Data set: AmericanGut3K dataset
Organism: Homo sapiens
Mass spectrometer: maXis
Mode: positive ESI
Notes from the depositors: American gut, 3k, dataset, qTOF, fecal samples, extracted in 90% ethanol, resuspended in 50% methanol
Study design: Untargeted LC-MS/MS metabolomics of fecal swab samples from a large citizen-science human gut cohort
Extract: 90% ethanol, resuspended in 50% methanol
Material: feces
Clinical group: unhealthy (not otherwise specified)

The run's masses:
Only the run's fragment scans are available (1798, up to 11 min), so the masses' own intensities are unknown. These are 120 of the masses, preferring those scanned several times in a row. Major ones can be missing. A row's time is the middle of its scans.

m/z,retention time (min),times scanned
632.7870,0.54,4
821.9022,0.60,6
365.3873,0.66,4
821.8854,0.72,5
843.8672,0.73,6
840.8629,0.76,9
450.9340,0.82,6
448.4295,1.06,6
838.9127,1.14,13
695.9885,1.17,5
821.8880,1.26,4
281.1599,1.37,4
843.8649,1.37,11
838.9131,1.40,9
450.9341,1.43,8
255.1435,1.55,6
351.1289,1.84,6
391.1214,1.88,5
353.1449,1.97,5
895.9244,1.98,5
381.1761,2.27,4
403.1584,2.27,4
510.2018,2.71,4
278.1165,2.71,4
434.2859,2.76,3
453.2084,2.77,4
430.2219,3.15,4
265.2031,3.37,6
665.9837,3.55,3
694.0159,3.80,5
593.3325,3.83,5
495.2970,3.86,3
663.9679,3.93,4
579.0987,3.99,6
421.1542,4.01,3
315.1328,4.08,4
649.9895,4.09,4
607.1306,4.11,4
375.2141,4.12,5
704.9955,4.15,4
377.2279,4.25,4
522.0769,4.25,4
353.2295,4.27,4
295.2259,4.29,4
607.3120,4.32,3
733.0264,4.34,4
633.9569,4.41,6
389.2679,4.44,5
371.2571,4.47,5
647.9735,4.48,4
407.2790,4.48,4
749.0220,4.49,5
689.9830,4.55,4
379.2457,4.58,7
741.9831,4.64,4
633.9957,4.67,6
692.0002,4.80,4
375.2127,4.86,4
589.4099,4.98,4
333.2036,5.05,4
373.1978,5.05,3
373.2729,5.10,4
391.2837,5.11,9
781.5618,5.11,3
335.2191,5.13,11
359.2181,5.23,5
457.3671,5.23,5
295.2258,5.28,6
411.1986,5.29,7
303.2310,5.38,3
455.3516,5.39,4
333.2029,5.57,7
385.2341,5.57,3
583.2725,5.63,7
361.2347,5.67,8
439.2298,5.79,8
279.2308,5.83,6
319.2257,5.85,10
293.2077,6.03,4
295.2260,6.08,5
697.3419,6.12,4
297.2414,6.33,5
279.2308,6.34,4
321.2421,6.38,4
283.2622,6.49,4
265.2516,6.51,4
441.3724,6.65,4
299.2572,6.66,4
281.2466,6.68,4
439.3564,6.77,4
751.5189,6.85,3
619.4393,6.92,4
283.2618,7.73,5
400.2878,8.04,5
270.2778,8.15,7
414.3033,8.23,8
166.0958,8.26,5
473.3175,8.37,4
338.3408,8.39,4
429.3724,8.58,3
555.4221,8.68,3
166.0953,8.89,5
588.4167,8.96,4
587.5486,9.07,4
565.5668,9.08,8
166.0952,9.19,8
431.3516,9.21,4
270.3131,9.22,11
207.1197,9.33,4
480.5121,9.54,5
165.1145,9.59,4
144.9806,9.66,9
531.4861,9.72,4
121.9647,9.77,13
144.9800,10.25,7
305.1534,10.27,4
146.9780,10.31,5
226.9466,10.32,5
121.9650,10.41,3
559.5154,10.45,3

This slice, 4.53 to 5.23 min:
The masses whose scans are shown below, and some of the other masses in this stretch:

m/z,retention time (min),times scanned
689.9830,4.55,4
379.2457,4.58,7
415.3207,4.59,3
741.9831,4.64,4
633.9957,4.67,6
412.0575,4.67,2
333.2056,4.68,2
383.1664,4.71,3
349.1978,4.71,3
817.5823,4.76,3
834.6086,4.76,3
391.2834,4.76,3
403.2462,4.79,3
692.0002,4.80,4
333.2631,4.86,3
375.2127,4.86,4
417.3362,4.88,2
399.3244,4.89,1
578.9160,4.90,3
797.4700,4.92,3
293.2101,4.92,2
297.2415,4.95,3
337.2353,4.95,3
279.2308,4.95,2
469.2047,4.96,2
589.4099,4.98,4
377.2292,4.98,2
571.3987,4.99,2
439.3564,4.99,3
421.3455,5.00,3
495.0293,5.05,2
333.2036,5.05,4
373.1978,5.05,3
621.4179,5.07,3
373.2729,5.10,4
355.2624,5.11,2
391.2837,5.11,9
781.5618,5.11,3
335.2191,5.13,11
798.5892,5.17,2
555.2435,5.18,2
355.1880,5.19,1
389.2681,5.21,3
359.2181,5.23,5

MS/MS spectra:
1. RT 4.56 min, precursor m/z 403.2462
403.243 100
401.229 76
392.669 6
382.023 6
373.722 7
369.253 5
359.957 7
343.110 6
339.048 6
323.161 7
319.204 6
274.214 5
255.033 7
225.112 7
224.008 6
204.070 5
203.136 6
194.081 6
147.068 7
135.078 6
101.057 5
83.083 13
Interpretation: Ion formula C24H35O5+; adduct and structure open. This scan alone may not settle the call.

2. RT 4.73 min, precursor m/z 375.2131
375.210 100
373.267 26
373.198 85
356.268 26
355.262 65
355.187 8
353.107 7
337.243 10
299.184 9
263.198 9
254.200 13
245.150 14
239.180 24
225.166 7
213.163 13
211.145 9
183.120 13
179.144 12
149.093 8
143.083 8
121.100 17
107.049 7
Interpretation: Best ion formula, uncertain: C20H32NaO5+.

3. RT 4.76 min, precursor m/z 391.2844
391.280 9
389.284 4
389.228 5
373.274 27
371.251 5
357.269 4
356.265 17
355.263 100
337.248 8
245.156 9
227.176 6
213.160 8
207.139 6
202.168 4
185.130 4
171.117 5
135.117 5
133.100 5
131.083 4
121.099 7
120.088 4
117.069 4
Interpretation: Ion formula C24H39O4+; adduct and structure open. This scan alone may not settle the call.
Peak assignments:
m/z 117.069 C9H9+
m/z 133.100 C10H13+
m/z 135.117 C10H15+
m/z 171.117 C13H15+
m/z 207.139 C13H19O2+ (C11H20O2 lost)
m/z 355.263 C24H35O2+ (2 H2O lost)
m/z 373.274 C24H37O3+ (H2O lost)
m/z 391.280 precursor

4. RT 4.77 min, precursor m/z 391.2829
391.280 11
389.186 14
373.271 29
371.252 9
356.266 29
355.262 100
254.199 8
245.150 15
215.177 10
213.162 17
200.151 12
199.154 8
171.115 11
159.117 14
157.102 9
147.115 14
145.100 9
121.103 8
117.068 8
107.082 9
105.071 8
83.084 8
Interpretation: [M+H-H2O]+ of C24H40O5; probably cholic acid, CC(CCC(=O)O)C1CCC2C3C(O)CC4CC(O)CCC4(C)C3CC(O)C12C or a near isomer. Likely class: Steroids and steroid derivatives.
Peak assignments:
m/z 83.084 C6H11+
m/z 105.071 C8H9+
m/z 117.068 C9H9+
m/z 121.103 C9H13+
m/z 145.100 C11H13+
m/z 147.115 C11H15+
m/z 157.102 C12H13+
m/z 159.117 C12H15+
m/z 171.115 C13H15+
m/z 213.162 C16H21+ (C8H18O4 lost)
m/z 215.177 C16H23+ (C8H16O4 lost)
m/z 355.262 C24H35O2+ (2 H2O lost)
m/z 373.271 C24H37O3+ (H2O lost)
m/z 391.280 precursor
Chance of each structure for C24H40O5 [M+H-H2O]+:
cholic acid, CC(CCC(=O)O)C1CCC2C3C(O)CC4CC(O)CCC4(C)C3CC(O)C12C: 0.17
avicholic acid, CC(CCC(=O)O)C1C(O)CC2C3C(O)CC4CC(O)CCC4(C)C3CCC21C: 0.06
3alpha,12alpha,15alpha-Trihydroxy-5beta-cholan-24-oic Acid, CC(CCC(=O)O)C1CC(O)C2C3CCC4CC(O)CCC4(C)C3CC(O)C12C: 0.05
Cygnocholic acid, CC(CCC(=O)O)C1CC(O)C2C3C(O)CC4CC(O)CCC4(C)C3CCC12C: 0.05
1,3,12-Trihydroxycholan-24-oic acid, CC(CCC(=O)O)C1CCC2C3CCC4CC(O)CC(O)C4(C)C3CC(O)C12C: 0.04
not listed: 0.63

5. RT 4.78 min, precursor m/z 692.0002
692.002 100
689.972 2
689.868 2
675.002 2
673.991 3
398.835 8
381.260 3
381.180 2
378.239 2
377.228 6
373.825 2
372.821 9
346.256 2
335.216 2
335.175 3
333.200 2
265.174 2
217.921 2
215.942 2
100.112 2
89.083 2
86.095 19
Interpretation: Precursor loses H2O to 673.991. By mass alone: 100.112 C6H14N+, 86.095 C5H12N+.

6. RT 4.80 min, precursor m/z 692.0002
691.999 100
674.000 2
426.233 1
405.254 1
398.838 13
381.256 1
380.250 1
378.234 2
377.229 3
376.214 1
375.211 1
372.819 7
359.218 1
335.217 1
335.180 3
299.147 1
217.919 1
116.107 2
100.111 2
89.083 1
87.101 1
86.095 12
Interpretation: By mass alone: 100.111 C6H14N+, 86.095 C5H12N+.

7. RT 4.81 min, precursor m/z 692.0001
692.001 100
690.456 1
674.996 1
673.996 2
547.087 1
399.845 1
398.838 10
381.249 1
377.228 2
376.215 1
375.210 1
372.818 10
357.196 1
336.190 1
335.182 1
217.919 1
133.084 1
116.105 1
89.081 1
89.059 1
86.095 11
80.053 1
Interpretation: Precursor loses H2O to 673.996. By mass alone: 89.059 C4H9O2+, 86.095 C5H12N+.

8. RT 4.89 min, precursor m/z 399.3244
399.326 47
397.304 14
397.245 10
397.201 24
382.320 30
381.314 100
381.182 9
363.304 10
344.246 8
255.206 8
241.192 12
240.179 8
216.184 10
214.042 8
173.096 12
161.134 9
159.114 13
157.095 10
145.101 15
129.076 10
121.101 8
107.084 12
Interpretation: Ion formula C27H43O2+; adduct and structure open. Likely class: Steroids and steroid derivatives.
Peak assignments:
m/z 107.084 C8H11+
m/z 121.101 C9H13+
m/z 145.101 C11H13+
m/z 161.134 C12H17+
m/z 173.096 C12H13O+
m/z 241.192 C18H25+ (C9H18O2 lost)
m/z 363.304 C27H39+ (2 H2O lost)
m/z 381.314 C27H41O+ (H2O lost)
m/z 399.326 precursor
Chance of each structure:
Calcitriol, C=C1C(=CC=C2CCCC3(C)C2CCC3C(C)CCCC(C)(C)O)CC(O)CC1O as [M+H-H2O]+: 0.25
CC1=C(C=CC2=CCCC3(C)C2CCC3C(C)CCCC(C)C)CC(O)CC1=O as [M+H]+: 0.15
Tacalcitol, C=C1C(=CC=C2CCCC3(C)C2CCC3C(C)CCC(O)C(C)C)CC(O)CC1O as [M+H-H2O]+: 0.07
not listed: 0.53

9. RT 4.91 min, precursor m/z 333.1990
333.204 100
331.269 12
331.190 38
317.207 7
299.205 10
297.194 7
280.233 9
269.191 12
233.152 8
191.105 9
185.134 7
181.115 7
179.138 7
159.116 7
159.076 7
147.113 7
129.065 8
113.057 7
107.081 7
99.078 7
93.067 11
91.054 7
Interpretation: Unknown.

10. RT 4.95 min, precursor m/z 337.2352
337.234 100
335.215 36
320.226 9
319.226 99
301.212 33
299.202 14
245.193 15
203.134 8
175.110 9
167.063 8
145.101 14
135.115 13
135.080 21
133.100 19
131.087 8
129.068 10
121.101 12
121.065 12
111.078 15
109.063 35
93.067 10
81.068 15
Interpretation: Ion formula C20H33O4+; adduct and structure open.
Peak assignments:
m/z 81.068 C6H9+
m/z 109.063 C7H9O+
m/z 121.065 C8H9O+
m/z 121.101 C9H13+
m/z 131.087 C10H11+
m/z 133.100 C10H13+
m/z 135.080 C9H11O+
m/z 135.115 C10H15+
m/z 145.101 C11H13+ (C9H20O4 lost)
m/z 175.110 C12H15O+ (C8H18O3 lost)
m/z 319.226 C20H31O3+ (H2O lost)
m/z 337.234 precursor

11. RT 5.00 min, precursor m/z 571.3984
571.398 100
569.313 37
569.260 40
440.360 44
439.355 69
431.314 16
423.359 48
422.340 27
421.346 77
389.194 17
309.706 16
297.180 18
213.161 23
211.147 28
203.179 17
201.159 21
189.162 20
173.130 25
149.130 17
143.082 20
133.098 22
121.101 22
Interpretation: Best ion formula, uncertain: C35H55O6+.
Peak assignments:
m/z 121.101 C9H13+
m/z 173.130 C13H17+
m/z 189.162 C14H21+
m/z 203.179 C15H23+
m/z 211.147 C16H19+
m/z 389.194 C22H29O6+ (C13H26 lost)
m/z 421.346 C30H45O+ (C5H10O5 lost)
m/z 423.359 C30H47O+ (C5H8O5 lost)
m/z 431.314 C27H43O4+ (C8H12O2 lost)
m/z 439.355 C30H47O2+ (C5H8O4 lost)
m/z 571.398 precursor
Chance of each structure for C35H54O6 [M+H]+:
CC1(C)CCC2(C(=O)O)CCC3(C)C(=CCC4C5(C)CCC(OC(=O)CCCC(=O)O)C(C)(C)C5CCC43C)C2C1: 0.20
C=C(C)C1CCC2(C(=O)O)CCC3(C)C(CCC4C5(C)CCC(OC(=O)CC(C)C(=O)O)C(C)(C)C5CCC43C)C12: 0.08
CC1(C)CCC2(C(=O)O)CCC3(C)C(=C2C1)CCC1C2(C)CCC(OC(=O)CCCC(=O)O)C(C)(C)C2CCC13C: 0.07
C=C(C)C1CCC2(C(=O)O)CCC3(C)C(CCC4C5(C)CCC(OC(=O)C(C)CC(=O)O)C(C)(C)C5CCC43C)C12: 0.07
not listed: 0.58

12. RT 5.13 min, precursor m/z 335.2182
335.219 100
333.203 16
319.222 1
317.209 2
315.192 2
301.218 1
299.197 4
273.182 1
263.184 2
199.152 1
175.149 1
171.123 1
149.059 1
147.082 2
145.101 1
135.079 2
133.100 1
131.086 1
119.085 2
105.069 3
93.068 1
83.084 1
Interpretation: Best ion formula, uncertain: C20H31O4+.

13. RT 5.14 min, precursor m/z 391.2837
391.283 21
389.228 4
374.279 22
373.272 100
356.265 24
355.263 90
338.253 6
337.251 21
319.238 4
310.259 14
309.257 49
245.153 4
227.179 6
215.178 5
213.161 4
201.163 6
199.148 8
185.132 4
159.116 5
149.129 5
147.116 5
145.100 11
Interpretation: Neutral formula C24H38O4 ([M+H]+); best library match 12-Ketolithocholic acid, SMILES CC(CCC(=O)O)C1CCC2C3CCC4CC(O)CCC4(C)C3CC(=O)C12C. Regioisomers cannot be ruled out by MS2.
Peak assignments:
m/z 145.100 C11H13+
m/z 199.148 C15H19+ (C9H20O4 lost)
m/z 201.163 C15H21+ (C9H18O4 lost)
m/z 215.178 C16H23+ (C8H16O4 lost)
m/z 227.179 C17H23+ (C7H16O4 lost)
m/z 245.153 C16H21O2+ (C8H18O2 lost)
m/z 309.257 C23H33+
m/z 319.238 C24H31+
m/z 337.251 C24H33O+ (3 H2O lost)
m/z 355.263 C24H35O2+ (2 H2O lost)
m/z 373.272 C24H37O3+ (H2O lost)

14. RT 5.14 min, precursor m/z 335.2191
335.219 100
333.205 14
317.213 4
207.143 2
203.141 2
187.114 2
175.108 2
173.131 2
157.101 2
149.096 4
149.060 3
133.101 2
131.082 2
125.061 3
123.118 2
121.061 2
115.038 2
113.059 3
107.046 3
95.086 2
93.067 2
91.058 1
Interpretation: Best ion formula, uncertain: C20H31O4+.

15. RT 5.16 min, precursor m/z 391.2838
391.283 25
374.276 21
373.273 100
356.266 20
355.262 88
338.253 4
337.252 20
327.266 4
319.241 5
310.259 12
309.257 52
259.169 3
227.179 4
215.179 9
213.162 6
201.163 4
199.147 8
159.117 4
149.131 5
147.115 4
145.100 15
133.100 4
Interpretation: Neutral formula C24H38O4 ([M+H]+); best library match 12-Ketolithocholic acid, SMILES CC(CCC(=O)O)C1CCC2C3CCC4CC(O)CCC4(C)C3CC(=O)C12C.
Peak assignments:
m/z 145.100 C11H13+
m/z 149.131 C11H17+
m/z 199.147 C15H19+ (C9H20O4 lost)
m/z 201.163 C15H21+ (C9H18O4 lost)
m/z 213.162 C16H21+ (C8H18O4 lost)
m/z 215.179 C16H23+ (C8H16O4 lost)
m/z 227.179 C17H23+ (C7H16O4 lost)
m/z 259.169 C17H23O2+ (C7H16O2 lost)
m/z 309.257 C23H33+
m/z 319.241 C24H31+
m/z 327.266 C23H35O+ (CH2O2 + H2O lost)
m/z 337.252 C24H33O+ (3 H2O lost)
m/z 355.262 C24H35O2+ (2 H2O lost)
m/z 373.273 C24H37O3+ (H2O lost)
m/z 391.283 precursor

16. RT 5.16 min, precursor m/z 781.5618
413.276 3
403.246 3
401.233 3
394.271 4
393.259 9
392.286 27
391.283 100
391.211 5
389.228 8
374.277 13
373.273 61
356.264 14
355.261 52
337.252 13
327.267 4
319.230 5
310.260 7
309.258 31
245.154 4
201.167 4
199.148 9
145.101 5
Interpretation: Elutes with scan 13, and the two masses fit one molecule, C24H38O4, as [M+H]+ there and [2M+H]+ here. So this ion is probably C48H77O8+.
Peak assignments:
m/z 145.101 C11H13+
m/z 199.148 C15H19+
m/z 245.154 C16H21O2+
m/z 309.258 C23H33+
m/z 327.267 C23H35O+
m/z 337.252 C24H33O+
m/z 355.261 C24H35O2+
m/z 373.273 C24H37O3+
m/z 391.211 C22H31O6+
m/z 391.283 C24H39O4+

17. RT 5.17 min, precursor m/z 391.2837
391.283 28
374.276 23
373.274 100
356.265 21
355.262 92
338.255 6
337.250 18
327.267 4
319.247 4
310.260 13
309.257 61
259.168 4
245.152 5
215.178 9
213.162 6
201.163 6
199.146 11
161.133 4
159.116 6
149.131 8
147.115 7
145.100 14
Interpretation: C24H38O4, seen as [M+H]+. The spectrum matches 12-Ketolithocholic acid, CC(CCC(=O)O)C1CCC2C3CCC4CC(O)CCC4(C)C3CC(=O)C12C (MSI level 2). Stereochemistry is not determined.
Peak assignments:
m/z 145.100 C11H13+
m/z 149.131 C11H17+
m/z 161.133 C12H17+
m/z 199.146 C15H19+ (C9H20O4 lost)
m/z 201.163 C15H21+ (C9H18O4 lost)
m/z 213.162 C16H21+ (C8H18O4 lost)
m/z 215.178 C16H23+ (C8H16O4 lost)
m/z 245.152 C16H21O2+ (C8H18O2 lost)
m/z 259.168 C17H23O2+ (C7H16O2 lost)
m/z 309.257 C23H33+
m/z 327.267 C23H35O+ (CH2O2 + H2O lost)
m/z 337.250 C24H33O+ (3 H2O lost)
m/z 355.262 C24H35O2+ (2 H2O lost)
m/z 373.274 C24H37O3+ (H2O lost)
m/z 391.283 precursor

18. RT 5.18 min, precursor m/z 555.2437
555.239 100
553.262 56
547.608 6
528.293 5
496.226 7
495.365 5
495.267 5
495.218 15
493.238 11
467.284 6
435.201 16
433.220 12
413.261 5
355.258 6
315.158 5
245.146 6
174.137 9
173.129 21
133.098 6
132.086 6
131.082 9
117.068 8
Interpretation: Best ion formula, uncertain: C25H40NaO12+. Another ion of the same compound would help confirm this.
Peak assignments:
m/z 315.158 C17H24NaO4+
m/z 355.258 C22H36NaO2+ (C3H4O10 lost)
m/z 493.238 C24H38NaO9+ (CH2O3 lost)
m/z 495.218 C23H36NaO10+ (C2H4O2 lost)
m/z 555.239 precursor

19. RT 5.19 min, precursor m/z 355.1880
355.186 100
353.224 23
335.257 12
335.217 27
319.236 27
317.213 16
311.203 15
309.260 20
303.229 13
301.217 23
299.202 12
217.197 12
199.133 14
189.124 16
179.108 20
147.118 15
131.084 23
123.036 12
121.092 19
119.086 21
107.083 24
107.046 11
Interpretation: Ion formula C20H28NaO4+; adduct and structure open. Another ion of the same compound would help confirm this.

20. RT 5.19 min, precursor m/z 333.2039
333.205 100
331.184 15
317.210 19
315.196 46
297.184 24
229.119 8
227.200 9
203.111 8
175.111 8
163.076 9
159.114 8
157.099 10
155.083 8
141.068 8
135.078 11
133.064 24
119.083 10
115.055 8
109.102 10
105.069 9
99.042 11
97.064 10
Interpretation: Ion C20H29O4+, likely [M+H]+ of C20H28O4; structure open.

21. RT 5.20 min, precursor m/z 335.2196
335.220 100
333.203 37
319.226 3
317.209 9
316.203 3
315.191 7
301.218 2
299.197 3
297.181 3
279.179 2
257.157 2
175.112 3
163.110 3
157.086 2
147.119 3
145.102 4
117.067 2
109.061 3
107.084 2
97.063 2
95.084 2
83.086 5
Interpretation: Best ion formula, uncertain: C20H31O4+.

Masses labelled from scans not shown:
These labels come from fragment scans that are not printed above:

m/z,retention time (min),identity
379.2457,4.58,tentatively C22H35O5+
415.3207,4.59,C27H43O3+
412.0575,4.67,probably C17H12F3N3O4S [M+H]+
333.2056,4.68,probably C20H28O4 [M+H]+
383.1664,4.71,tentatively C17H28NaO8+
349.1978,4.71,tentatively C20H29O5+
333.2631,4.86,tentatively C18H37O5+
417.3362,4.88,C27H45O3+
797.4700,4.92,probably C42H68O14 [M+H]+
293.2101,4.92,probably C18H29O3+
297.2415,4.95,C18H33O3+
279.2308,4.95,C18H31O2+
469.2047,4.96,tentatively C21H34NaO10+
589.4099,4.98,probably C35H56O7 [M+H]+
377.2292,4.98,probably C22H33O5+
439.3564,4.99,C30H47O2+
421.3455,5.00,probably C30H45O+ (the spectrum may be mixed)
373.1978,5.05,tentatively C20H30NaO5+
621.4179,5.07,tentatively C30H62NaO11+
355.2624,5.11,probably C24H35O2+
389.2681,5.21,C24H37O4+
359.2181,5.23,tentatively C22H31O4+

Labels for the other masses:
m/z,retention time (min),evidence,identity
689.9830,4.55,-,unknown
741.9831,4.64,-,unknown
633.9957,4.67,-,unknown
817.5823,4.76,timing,probably [2M+H]+ of the molecule that gives 391.2834 (likely cholic acid or an isomer)
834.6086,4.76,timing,probably [2M+NH4]+ of the molecule that gives 391.2834 (likely cholic acid or an isomer)
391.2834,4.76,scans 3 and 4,"likely cholic acid or an isomer, C24H40O5 [M+H-H2O]+"
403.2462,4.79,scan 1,probably C24H35O5+
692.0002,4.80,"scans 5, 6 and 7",unknown
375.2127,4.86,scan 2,tentatively C20H32NaO5+
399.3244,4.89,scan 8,C27H43O2+
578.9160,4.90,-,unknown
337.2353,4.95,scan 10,C20H33O4+
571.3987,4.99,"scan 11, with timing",probably [M+H-H2O]+ of the molecule that gives 589.4099 (C35H56O7)
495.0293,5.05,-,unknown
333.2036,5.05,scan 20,probably C20H28O4 [M+H]+
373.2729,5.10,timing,probably [M+H-H2O]+ of the molecule that gives 391.2837 (putatively 12-Ketolithocholic acid)
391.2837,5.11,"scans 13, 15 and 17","putatively 12-Ketolithocholic acid, C24H38O4 [M+H]+"
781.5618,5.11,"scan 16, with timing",probably [2M+H]+ of the molecule that gives 391.2837 (putatively 12-Ketolithocholic acid)
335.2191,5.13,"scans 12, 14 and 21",tentatively C20H31O4+
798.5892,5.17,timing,probably [2M+NH4]+ of the molecule that gives 391.2837 (putatively 12-Ketolithocholic acid)
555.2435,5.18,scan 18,tentatively C25H40NaO12+
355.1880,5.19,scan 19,probably C20H28NaO4+

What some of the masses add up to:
- At 4.76 min, 3 masses probably come from one molecule, likely cholic acid or an isomer (C24H40O5): 391.2834 [M+H-H2O]+, 817.5823 [2M+H]+ and 834.6086 [2M+NH4]+.
- At 4.98 min, 2 masses probably come from one molecule, C35H56O7: 589.4099 [M+H]+ and 571.3987 [M+H-H2O]+.
- At 5.11 min, 4 masses probably come from one molecule, putatively 12-Ketolithocholic acid (C24H38O4): 391.2837 [M+H]+, 373.2729 [M+H-H2O]+, 781.5618 [2M+H]+ and 798.5892 [2M+NH4]+.